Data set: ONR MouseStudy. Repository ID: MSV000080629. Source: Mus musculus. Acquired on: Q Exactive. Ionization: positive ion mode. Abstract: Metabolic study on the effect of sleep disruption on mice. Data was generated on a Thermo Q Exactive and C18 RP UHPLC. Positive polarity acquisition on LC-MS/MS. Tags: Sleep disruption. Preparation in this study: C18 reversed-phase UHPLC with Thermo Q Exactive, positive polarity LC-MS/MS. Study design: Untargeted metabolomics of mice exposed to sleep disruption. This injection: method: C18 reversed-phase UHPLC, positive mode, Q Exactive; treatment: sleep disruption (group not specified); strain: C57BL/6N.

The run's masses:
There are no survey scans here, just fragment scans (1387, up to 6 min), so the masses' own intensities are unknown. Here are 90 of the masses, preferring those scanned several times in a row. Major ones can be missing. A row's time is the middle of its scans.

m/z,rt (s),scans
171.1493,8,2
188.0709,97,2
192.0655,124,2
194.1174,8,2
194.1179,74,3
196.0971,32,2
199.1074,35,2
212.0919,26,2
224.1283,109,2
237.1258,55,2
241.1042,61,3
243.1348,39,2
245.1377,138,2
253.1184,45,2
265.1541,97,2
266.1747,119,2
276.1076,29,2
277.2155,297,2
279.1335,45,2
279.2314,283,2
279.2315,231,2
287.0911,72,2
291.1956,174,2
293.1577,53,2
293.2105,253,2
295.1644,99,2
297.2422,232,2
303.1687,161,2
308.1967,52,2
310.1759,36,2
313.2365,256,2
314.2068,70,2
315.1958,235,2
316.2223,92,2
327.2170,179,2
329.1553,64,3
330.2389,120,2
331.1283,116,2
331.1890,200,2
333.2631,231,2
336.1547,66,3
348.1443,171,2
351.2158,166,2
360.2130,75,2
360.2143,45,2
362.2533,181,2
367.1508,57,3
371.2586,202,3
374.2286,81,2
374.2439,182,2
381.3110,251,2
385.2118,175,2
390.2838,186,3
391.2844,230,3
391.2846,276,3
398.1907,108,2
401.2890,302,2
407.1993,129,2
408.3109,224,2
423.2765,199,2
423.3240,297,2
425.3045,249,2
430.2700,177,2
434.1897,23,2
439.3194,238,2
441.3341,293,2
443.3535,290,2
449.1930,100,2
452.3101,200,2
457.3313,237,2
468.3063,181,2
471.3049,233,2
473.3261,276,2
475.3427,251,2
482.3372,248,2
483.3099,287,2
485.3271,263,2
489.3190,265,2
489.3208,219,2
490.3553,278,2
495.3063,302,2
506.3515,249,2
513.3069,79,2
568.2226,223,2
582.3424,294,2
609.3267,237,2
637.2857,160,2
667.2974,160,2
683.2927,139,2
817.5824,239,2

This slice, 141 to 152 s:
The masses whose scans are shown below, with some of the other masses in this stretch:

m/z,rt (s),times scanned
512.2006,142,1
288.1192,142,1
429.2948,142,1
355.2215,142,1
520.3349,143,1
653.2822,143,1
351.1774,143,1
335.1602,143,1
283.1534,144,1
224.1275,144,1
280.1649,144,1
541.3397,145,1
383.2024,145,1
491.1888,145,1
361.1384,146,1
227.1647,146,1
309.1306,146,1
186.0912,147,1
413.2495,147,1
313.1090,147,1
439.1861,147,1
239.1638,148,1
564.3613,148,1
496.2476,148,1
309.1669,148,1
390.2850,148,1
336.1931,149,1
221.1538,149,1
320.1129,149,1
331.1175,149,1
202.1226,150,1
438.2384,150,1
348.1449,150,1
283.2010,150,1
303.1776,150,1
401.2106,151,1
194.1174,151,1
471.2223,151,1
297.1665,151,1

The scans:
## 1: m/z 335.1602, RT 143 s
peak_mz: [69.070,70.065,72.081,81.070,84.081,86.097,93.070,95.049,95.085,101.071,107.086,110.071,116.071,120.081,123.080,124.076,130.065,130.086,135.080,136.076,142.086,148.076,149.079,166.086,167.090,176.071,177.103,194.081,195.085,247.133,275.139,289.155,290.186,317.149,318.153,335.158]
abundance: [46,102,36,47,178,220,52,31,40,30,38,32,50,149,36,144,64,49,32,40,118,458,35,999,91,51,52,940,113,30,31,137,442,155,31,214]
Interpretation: Ion C17H23N2O5+, likely [M+H]+ of C17H22N2O5; structure open. Confidence 0.74.
Assigned peaks:
- 69.070: C5H9+
- 70.065: C4H8N+
- 81.070: C6H9+
- 84.081: C5H10N+
- 86.097: C5H12N+
- 93.070: C7H9+
- 116.071: C5H10NO2+
- 120.081: C8H10N+
- 124.076: C7H10NO+
- 130.065: C9H8N+
- 130.086: C6H12NO2+
- 136.076: C8H10NO+
- 142.086: C7H12NO2+
- 148.076: C9H10NO+
- 166.086: C9H12NO2+
- 176.071: C10H10NO2+
- 177.103: C10H13N2O+
- 194.081: C10H12NO3+
- 289.155: C16H21N2O3+ (loss of CH2O2)
- 317.149: C17H21N2O4+ (loss of H2O)
- 335.158: precursor

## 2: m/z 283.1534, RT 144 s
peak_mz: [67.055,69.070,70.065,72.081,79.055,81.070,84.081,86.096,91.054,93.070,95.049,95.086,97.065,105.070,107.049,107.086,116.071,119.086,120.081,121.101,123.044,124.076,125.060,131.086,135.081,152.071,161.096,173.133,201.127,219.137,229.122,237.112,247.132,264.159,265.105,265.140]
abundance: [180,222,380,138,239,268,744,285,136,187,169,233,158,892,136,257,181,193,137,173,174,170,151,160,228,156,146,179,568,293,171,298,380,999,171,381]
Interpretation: Mass differences fit 2 H2O to 247.132, C2H6O to 237.112, 3 H2O to 229.122, CH2O2 + H2O to 219.137. Low-mass fragments fit 173.133 C13H17+, 135.081 C9H11O+, 131.086 C10H11+, 125.060 C7H9O2+, 120.081 C8H10N+, 119.086 C9H11+, 116.071 C5H10NO2+, 107.086 C8H11+, 105.070 C8H9+, 95.086 C7H11+, 93.070 C7H9+, 91.054 C7H7+, 86.096 C5H12N+, 84.081 C5H10N+, 81.070 C6H9+, 79.055 C6H7+, 72.081 C4H10N+, 70.065 C4H8N+, 69.070 C5H9+, 67.055 C5H7+. Possible markers: 86.096 (leucine or isoleucine immonium), 84.081 (lysine or pipecolate immonium), 70.065 (proline immonium).

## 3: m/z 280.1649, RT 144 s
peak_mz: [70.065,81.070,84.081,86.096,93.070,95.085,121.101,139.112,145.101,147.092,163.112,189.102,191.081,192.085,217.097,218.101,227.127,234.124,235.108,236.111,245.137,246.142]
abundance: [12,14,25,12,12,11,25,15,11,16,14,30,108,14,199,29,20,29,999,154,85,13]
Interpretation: Ion formula probably C14H22N3O3+. Confidence 0.66.
Assigned peaks:
- 191.081: C10H11N2O2+ (loss of C4H11NO)
- 217.097: C12H13N2O2+
- 235.108: C12H15N2O3+ (loss of C2H7N)

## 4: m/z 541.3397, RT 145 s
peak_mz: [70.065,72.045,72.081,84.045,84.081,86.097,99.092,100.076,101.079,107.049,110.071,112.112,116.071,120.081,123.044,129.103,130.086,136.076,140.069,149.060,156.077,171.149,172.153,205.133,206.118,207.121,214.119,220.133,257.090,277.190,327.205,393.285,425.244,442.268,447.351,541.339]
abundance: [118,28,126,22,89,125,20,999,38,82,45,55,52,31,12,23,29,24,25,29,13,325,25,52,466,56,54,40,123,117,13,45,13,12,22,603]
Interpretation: Ion C30H45N4O5+, likely [M+H]+ of C30H44N4O5; structure open. Confidence 0.82. Likely class: Phenols.
Ranked candidates for C30H44N4O5 [M+H]+:
- 0.20 CC(=O)NCCCNCCCCN(CCCNC(=O)CCc1ccc(O)cc1)C(=O)CCc1ccc(O)cc1 (in silico)
- 0.80 not listed
Assigned peaks:
- 70.065: C4H8N+
- 72.081: C4H10N+
- 84.081: C5H10N+
- 86.097: C5H12N+
- 100.076: C5H10NO+
- 107.049: C7H7O+
- 110.071: C5H8N3+
- 112.112: C7H14N+
- 116.071: C5H10NO2+
- 171.149: C9H19N2O+
- 205.133: C12H17N2O+
- 206.118: C12H16NO2+
- 214.119: C9H16N3O3+
- 257.090: C9H13N4O5+
- 277.190: C16H25N2O2+
- 393.285: C21H37N4O3+
- 541.339: precursor

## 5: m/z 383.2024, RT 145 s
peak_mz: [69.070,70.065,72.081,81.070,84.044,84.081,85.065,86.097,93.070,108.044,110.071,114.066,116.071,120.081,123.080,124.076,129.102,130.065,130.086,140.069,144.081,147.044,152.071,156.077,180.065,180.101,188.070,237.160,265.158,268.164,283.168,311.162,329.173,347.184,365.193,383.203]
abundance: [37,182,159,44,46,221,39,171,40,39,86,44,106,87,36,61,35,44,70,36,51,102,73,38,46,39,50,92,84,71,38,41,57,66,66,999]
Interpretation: Ranked ion formulas (unconfirmed): C16H27N6O5+, score 0.11. Mass differences fit H2O to 365.193. Low-mass fragments fit 152.071 C8H10NO2+, 144.081 C10H10N+, 130.065 C9H8N+, 124.076 C7H10NO+, 120.081 C8H10N+, 116.071 C5H10NO2+, 114.066 C4H8N3O+, 93.070 C7H9+, 86.097 C5H12N+, 84.081 C5H10N+, 84.044 C4H6NO+, 81.070 C6H9+, 72.081 C4H10N+, 70.065 C4H8N+, 69.070 C5H9+. Possible markers: 130.065 (indole methylene), 120.081 (phenylalanine immonium), 86.097 (leucine or isoleucine immonium).

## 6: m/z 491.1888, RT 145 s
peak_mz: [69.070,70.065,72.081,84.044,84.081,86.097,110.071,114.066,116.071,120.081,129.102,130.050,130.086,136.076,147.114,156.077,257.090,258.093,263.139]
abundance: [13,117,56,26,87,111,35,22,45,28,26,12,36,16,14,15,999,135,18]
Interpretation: Ion formula probably C24H28N4NaO6+. Confidence 0.66.
Assigned peaks:
- 70.065: C4H8N+
- 72.081: C4H10N+
- 84.081: C5H10N+
- 86.097: C5H12N+
- 116.071: C5H10NO2+

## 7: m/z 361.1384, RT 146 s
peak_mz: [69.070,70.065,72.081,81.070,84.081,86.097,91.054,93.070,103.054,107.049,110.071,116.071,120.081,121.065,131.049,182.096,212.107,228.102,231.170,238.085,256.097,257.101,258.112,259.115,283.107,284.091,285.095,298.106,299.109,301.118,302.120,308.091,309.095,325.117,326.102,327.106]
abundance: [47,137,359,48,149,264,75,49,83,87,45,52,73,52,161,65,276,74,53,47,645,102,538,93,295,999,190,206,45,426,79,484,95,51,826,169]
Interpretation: Ion formula probably C18H21N2O6+. Another ion of the same compound would help confirm this. Confidence 0.83.
Assigned peaks:
- 69.070: C5H9+
- 70.065: C4H8N+
- 72.081: C4H10N+
- 81.070: C6H9+
- 84.081: C5H10N+
- 86.097: C5H12N+
- 91.054: C7H7+
- 93.070: C7H9+
- 103.054: C8H7+
- 107.049: C7H7O+
- 116.071: C5H10NO2+
- 120.081: C8H10N+
- 121.065: C8H9O+
- 131.049: C9H7O+
- 182.096: C13H12N+
- 212.107: C14H14NO+
- 228.102: C14H14NO2+
- 238.085: C15H12NO2+
- 256.097: C15H14NO3+
- 258.112: C15H16NO3+
- 283.107: C16H15N2O3+ (loss of C2H6O3)
- 284.091: C16H14NO4+ (loss of C2H7NO2)
- 298.106: C17H16NO4+ (loss of CH5NO2)
- 301.118: C16H17N2O4+ (loss of C2H4O2)
- 308.091: C18H14NO4+ (loss of 2 H2O + NH3)
- 325.117: C18H17N2O4+ (loss of 2 H2O)
- 326.102: C18H16NO5+ (loss of H2O + NH3)

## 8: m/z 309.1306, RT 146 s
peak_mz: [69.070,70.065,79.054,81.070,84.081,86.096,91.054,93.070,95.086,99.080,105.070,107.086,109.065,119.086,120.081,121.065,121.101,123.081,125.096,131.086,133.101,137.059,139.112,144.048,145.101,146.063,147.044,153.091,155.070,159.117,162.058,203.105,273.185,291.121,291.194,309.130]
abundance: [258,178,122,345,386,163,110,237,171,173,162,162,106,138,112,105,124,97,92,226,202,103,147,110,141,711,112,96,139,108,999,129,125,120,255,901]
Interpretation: Ranked ion formulas (unconfirmed): C12H25N2O3S2+, score 0.65. If right, neutral C12H24N2O3S2, [M+H]+. Assuming C12H25N2O3S2+: assigned ions: 291.121 C12H23N2O2S2+, 162.058 C6H12NO2S+, 159.117 C12H15+, 155.070 C8H11O3+, 153.091 C9H13O2+, 147.044 C9H7O2+, 146.063 C6H12NOS+, 145.101 C11H13+, 144.048 C6H10NOS+, 139.112 C9H15O+, 137.059 C8H9O2+, 131.086 C10H11+, 125.096 C8H13O+, 123.081 C8H11O+, 121.065 C8H9O+, 120.081 C8H10N+, 119.086 C9H11+, 109.065 C7H9O+, 107.086 C8H11+, 105.070 C8H9+, 99.080 C6H11O+, 95.086 C7H11+, 93.070 C7H9+, 91.054 C7H7+, 86.096 C5H12N+, 84.081 C5H10N+, 81.070 C6H9+, 79.054 C6H7+, 70.065 C4H8N+, 69.070 C5H9+. Mass differences fit H2O to 291.121.

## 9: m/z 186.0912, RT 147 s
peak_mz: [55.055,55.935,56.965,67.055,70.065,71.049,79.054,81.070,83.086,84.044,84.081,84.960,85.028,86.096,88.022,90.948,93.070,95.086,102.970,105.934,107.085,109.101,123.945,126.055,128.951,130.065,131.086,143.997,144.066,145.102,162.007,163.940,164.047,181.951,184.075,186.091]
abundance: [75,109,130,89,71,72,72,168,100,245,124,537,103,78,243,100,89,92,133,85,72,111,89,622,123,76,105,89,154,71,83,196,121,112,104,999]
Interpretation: Ion formula probably C12H12NO+. This spectrum alone may not be enough to confirm it. Some main peaks are unassigned, so the spectrum may be mixed.

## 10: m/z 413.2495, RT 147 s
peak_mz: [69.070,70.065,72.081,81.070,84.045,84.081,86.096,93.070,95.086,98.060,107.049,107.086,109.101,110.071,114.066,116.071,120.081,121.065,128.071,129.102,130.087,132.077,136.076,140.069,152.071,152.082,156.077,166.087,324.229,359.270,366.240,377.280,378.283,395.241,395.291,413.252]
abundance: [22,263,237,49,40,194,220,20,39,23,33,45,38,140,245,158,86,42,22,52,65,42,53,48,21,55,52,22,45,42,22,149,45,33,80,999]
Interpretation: Mass differences fit H2O to 395.241. Low-mass fragments fit 152.071 C8H10NO2+, 130.087 C6H12NO2+, 121.065 C8H9O+, 120.081 C8H10N+, 116.071 C5H10NO2+, 109.101 C8H13+, 107.086 C8H11+, 95.086 C7H11+, 93.070 C7H9+, 86.096 C5H12N+, 84.081 C5H10N+, 84.045 C4H6NO+, 81.070 C6H9+, 72.081 C4H10N+, 70.065 C4H8N+, 69.070 C5H9+. Possible markers: 120.081 (phenylalanine immonium), 86.096 (leucine or isoleucine immonium), 84.081 (lysine or pipecolate immonium).

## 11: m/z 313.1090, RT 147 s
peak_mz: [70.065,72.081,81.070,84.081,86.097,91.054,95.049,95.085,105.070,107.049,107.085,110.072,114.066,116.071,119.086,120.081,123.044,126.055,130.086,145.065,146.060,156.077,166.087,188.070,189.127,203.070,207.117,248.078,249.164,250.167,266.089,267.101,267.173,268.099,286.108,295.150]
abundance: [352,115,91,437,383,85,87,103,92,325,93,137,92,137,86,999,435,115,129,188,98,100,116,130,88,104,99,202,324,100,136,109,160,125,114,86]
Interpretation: Low-mass fragments fit 120.081 C8H10N+, 119.086 C9H11+, 107.085 C8H11+, 105.070 C8H9+, 95.085 C7H11+, 91.054 C7H7+, 86.097 C5H12N+, 84.081 C5H10N+, 81.070 C6H9+, 72.081 C4H10N+, 70.065 C4H8N+. Possible markers: 120.081 (phenylalanine immonium), 86.097 (leucine or isoleucine immonium), 84.081 (lysine or pipecolate immonium).

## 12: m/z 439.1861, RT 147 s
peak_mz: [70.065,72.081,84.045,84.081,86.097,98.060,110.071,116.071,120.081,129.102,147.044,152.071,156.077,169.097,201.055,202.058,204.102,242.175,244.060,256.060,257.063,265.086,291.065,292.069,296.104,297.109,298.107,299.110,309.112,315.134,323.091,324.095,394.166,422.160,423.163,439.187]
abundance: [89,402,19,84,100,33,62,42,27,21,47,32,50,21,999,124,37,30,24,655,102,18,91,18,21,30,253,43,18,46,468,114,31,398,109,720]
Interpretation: Ion C24H27N2O6+, likely [M+H]+ of C24H26N2O6; structure open. Confidence 0.86.
Assigned peaks:
- 70.065: C4H8N+
- 72.081: C4H10N+
- 84.081: C5H10N+
- 86.097: C5H12N+
- 116.071: C5H10NO2+
- 147.044: C9H7O2+
- 201.055: C12H9O3+
- 256.060: C14H10NO4+
- 291.065: C18H11O4+
- 298.107: C17H16NO4+
- 315.134: C17H19N2O4+
- 323.091: C19H15O5+
- 422.160: C24H24NO6+ (loss of NH3)
- 439.187: precursor

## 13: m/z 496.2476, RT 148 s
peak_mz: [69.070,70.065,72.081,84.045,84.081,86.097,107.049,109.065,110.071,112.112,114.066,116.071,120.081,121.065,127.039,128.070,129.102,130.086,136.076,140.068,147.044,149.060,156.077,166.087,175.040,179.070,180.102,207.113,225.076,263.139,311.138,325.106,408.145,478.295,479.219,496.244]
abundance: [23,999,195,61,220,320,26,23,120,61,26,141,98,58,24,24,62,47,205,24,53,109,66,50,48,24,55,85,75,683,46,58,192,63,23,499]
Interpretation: Ranked ion formulas (unconfirmed): C20H38N3O11+, score 0.27. Low-mass fragments fit 136.076 C8H10NO+, 120.081 C8H10N+, 116.071 C5H10NO2+, 112.112 C7H14N+, 86.097 C5H12N+, 84.081 C5H10N+, 84.045 C4H6NO+, 72.081 C4H10N+, 70.065 C4H8N+. Possible markers: 136.076 (tyrosine immonium), 86.097 (leucine or isoleucine immonium), 84.081 (lysine or pipecolate immonium).

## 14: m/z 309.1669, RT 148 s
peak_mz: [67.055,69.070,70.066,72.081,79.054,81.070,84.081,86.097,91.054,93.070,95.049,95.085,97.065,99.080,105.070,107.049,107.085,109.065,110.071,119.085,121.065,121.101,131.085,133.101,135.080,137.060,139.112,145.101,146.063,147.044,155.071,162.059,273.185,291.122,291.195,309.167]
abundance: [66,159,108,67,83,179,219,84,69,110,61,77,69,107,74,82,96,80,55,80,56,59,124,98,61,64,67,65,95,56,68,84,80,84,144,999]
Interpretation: Ranked ion formulas (unconfirmed): C13H29N2O2S2+, score 0.09. Low-mass fragments fit 155.071 C8H11O3+, 145.101 C11H13+, 131.085 C10H11+, 119.085 C9H11+, 107.085 C8H11+, 105.070 C8H9+, 95.085 C7H11+, 93.070 C7H9+, 91.054 C7H7+, 86.097 C5H12N+, 84.081 C5H10N+, 81.070 C6H9+, 79.054 C6H7+, 72.081 C4H10N+, 70.066 C4H8N+, 69.070 C5H9+, 67.055 C5H7+. Possible markers: 91.054 (benzyl or tropylium), 86.097 (leucine or isoleucine immonium), 84.081 (lysine or pipecolate immonium).

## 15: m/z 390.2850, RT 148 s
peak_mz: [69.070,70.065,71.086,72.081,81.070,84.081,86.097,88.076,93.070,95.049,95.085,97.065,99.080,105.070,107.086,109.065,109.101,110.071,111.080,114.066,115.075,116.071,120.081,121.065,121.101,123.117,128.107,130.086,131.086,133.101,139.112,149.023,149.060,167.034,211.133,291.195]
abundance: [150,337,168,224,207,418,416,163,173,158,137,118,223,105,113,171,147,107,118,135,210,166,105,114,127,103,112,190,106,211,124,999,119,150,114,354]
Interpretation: Ion formula probably C20H40NO6+. A better scan would help confirm this. Confidence 0.76.
Assigned peaks:
- 69.070: C5H9+
- 71.086: C5H11+
- 81.070: C6H9+
- 93.070: C7H9+
- 95.049: C6H7O+
- 95.085: C7H11+
- 97.065: C6H9O+
- 99.080: C6H11O+
- 105.070: C8H9+
- 107.086: C8H11+
- 109.065: C7H9O+
- 109.101: C8H13+
- 111.080: C7H11O+
- 115.075: C6H11O2+
- 121.065: C8H9O+
- 123.117: C9H15+
- 131.086: C10H11+
- 139.112: C9H15O+
- 149.023: C8H5O3+
- 149.060: C9H9O2+
- 167.034: C8H7O4+
- 211.133: C12H19O3+
- 291.195: C18H27O3+

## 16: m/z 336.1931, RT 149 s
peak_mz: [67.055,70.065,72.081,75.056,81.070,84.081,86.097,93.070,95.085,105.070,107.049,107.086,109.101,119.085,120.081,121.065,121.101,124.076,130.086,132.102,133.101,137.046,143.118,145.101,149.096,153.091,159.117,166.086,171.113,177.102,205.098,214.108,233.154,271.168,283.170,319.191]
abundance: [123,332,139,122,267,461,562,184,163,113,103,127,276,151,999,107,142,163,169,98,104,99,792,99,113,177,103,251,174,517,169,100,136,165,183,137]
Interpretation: Ion C17H26N3O4+, likely [M+H]+ of C17H25N3O4; structure open. A better scan would help confirm this. Confidence 0.76.
Ranked candidates for C17H25N3O4 [M+H]+:
- 0.21 Gly-Leu-Phe, CC(C)CC(NC(=O)CN)C(=O)NC(Cc1ccccc1)C(=O)O
- 0.04 Gly-Phe-Leu, CC(C)CC(NC(=O)C(Cc1ccccc1)NC(=O)CN)C(=O)O
- 0.03 Gly-Phe-Ile, CCC(C)C(NC(=O)C(Cc1ccccc1)NC(=O)CN)C(=O)O
- 0.03 Gly-Ile-Phe, CCC(C)C(NC(=O)CN)C(=O)NC(Cc1ccccc1)C(=O)O
- 0.69 not listed
Assigned peaks:
- 67.055: C5H7+
- 70.065: C4H8N+
- 72.081: C4H10N+
- 75.056: C2H7N2O+
- 81.070: C6H9+
- 84.081: C5H10N+
- 86.097: C5H12N+
- 93.070: C7H9+
- 95.085: C7H11+
- 105.070: C8H9+
- 107.049: C7H7O+
- 107.086: C8H11+
- 109.101: C8H13+
- 119.085: C9H11+
- 120.081: C8H10N+
- 121.065: C8H9O+
- 124.076: C7H10NO+
- 130.086: C6H12NO2+
- 132.102: C6H14NO2+
- 143.118: C7H15N2O+
- 145.101: C11H13+
- 149.096: C10H13O+
- 153.091: C9H13O2+
- 159.117: C12H15+
- 166.086: C9H12NO2+
- 171.113: C8H15N2O2+
- 177.102: C10H13N2O+
- 205.098: C11H13N2O2+
- 214.108: C10H16NO4+
- 233.154: C15H21O2+
- 271.168: C16H21N3O+•

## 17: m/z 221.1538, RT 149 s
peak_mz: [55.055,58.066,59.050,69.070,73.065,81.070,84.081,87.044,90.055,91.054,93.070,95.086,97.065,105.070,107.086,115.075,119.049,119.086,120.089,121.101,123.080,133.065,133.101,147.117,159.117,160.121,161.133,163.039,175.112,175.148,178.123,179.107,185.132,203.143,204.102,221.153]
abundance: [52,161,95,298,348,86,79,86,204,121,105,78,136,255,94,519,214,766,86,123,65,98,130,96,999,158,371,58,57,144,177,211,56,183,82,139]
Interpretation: Ion C14H21O2+, likely [M+H]+ of C14H20O2; structure open. Confidence 0.88.
Assigned peaks:
- 55.055: C4H7+
- 59.050: C3H7O+
- 69.070: C5H9+
- 73.065: C4H9O+
- 81.070: C6H9+
- 87.044: C4H7O2+
- 91.054: C7H7+
- 93.070: C7H9+
- 95.086: C7H11+
- 97.065: C6H9O+
- 105.070: C8H9+
- 107.086: C8H11+
- 115.075: C6H11O2+
- 119.049: C8H7O+
- 119.086: C9H11+
- 123.080: C8H11O+ (loss of C6H10O)
- 133.065: C9H9O+ (loss of C5H12O)
- 147.117: C11H15+ (loss of C3H6O2)
- 159.117: C12H15+ (loss of C2H6O2)
- 161.133: C12H17+ (loss of C2H4O2)
- 175.112: C12H15O+ (loss of C2H6O)
- 175.148: C13H19+ (loss of CH2O2)
- 179.107: C11H15O2+ (loss of C3H6)
- 185.132: C14H17+ (loss of 2 H2O)
- 203.143: C14H19O+ (loss of H2O)
- 221.153: precursor

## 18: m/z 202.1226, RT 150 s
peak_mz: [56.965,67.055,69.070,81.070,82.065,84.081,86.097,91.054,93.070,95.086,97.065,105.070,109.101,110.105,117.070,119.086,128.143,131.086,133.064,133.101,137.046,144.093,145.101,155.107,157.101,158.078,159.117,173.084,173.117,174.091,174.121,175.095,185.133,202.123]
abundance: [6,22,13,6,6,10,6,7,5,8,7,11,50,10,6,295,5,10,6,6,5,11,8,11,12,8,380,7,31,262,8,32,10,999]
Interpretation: Ion formula probably C13H16NO+. Confidence 0.88.
Assigned peaks:
- 67.055: C5H7+
- 109.101: C8H13+ (loss of C5H3NO)
- 119.086: C9H11+ (loss of C4H5NO)
- 159.117: C12H15+ (loss of HNCO)
- 174.091: C11H12NO+ (loss of C2H4)
- 202.123: precursor

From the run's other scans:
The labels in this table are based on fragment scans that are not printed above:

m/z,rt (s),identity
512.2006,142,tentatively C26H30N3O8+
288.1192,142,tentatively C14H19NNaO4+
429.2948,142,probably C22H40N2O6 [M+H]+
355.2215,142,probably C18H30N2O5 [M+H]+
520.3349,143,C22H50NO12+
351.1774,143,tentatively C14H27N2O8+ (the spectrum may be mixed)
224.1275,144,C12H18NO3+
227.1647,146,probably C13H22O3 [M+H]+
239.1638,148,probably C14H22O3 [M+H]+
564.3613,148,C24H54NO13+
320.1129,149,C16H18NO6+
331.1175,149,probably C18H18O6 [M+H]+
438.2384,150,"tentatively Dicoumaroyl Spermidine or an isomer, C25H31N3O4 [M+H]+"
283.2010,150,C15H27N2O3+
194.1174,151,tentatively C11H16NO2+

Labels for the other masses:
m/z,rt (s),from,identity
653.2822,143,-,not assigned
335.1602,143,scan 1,probably C17H22N2O5 [M+H]+
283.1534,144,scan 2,not assigned
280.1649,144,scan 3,tentatively C14H22N3O3+
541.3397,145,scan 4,probably C30H44N4O5 [M+H]+
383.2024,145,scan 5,not assigned
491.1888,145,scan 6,tentatively C24H28N4NaO6+
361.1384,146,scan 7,tentatively C18H21N2O6+
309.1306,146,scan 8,not assigned
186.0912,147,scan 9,tentatively C12H12NO+ (the spectrum may be mixed)
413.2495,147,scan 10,not assigned
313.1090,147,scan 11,not assigned
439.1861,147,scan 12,probably C24H26N2O6 [M+H]+
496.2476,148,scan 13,not assigned
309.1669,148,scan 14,not assigned
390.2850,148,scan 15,tentatively C20H40NO6+
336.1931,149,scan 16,probably C17H25N3O4 [M+H]+
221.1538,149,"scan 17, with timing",probably [M+H-H2O]+ of the molecule that gives 239.1638 (C14H22O3)
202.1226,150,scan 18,tentatively C13H16NO+
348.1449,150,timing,probably [M+NH4]+ of the molecule that gives 331.1175 (C18H18O6)
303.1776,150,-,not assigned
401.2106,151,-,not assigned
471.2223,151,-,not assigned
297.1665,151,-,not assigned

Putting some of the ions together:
- At 148 s, 2 masses probably come from one molecule, C14H22O3: 239.1638 [M+H]+ and 221.1538 [M+H-H2O]+.
- At 149 s, 2 masses probably come from one molecule, C18H18O6: 331.1175 [M+H]+ and 348.1449 [M+NH4]+.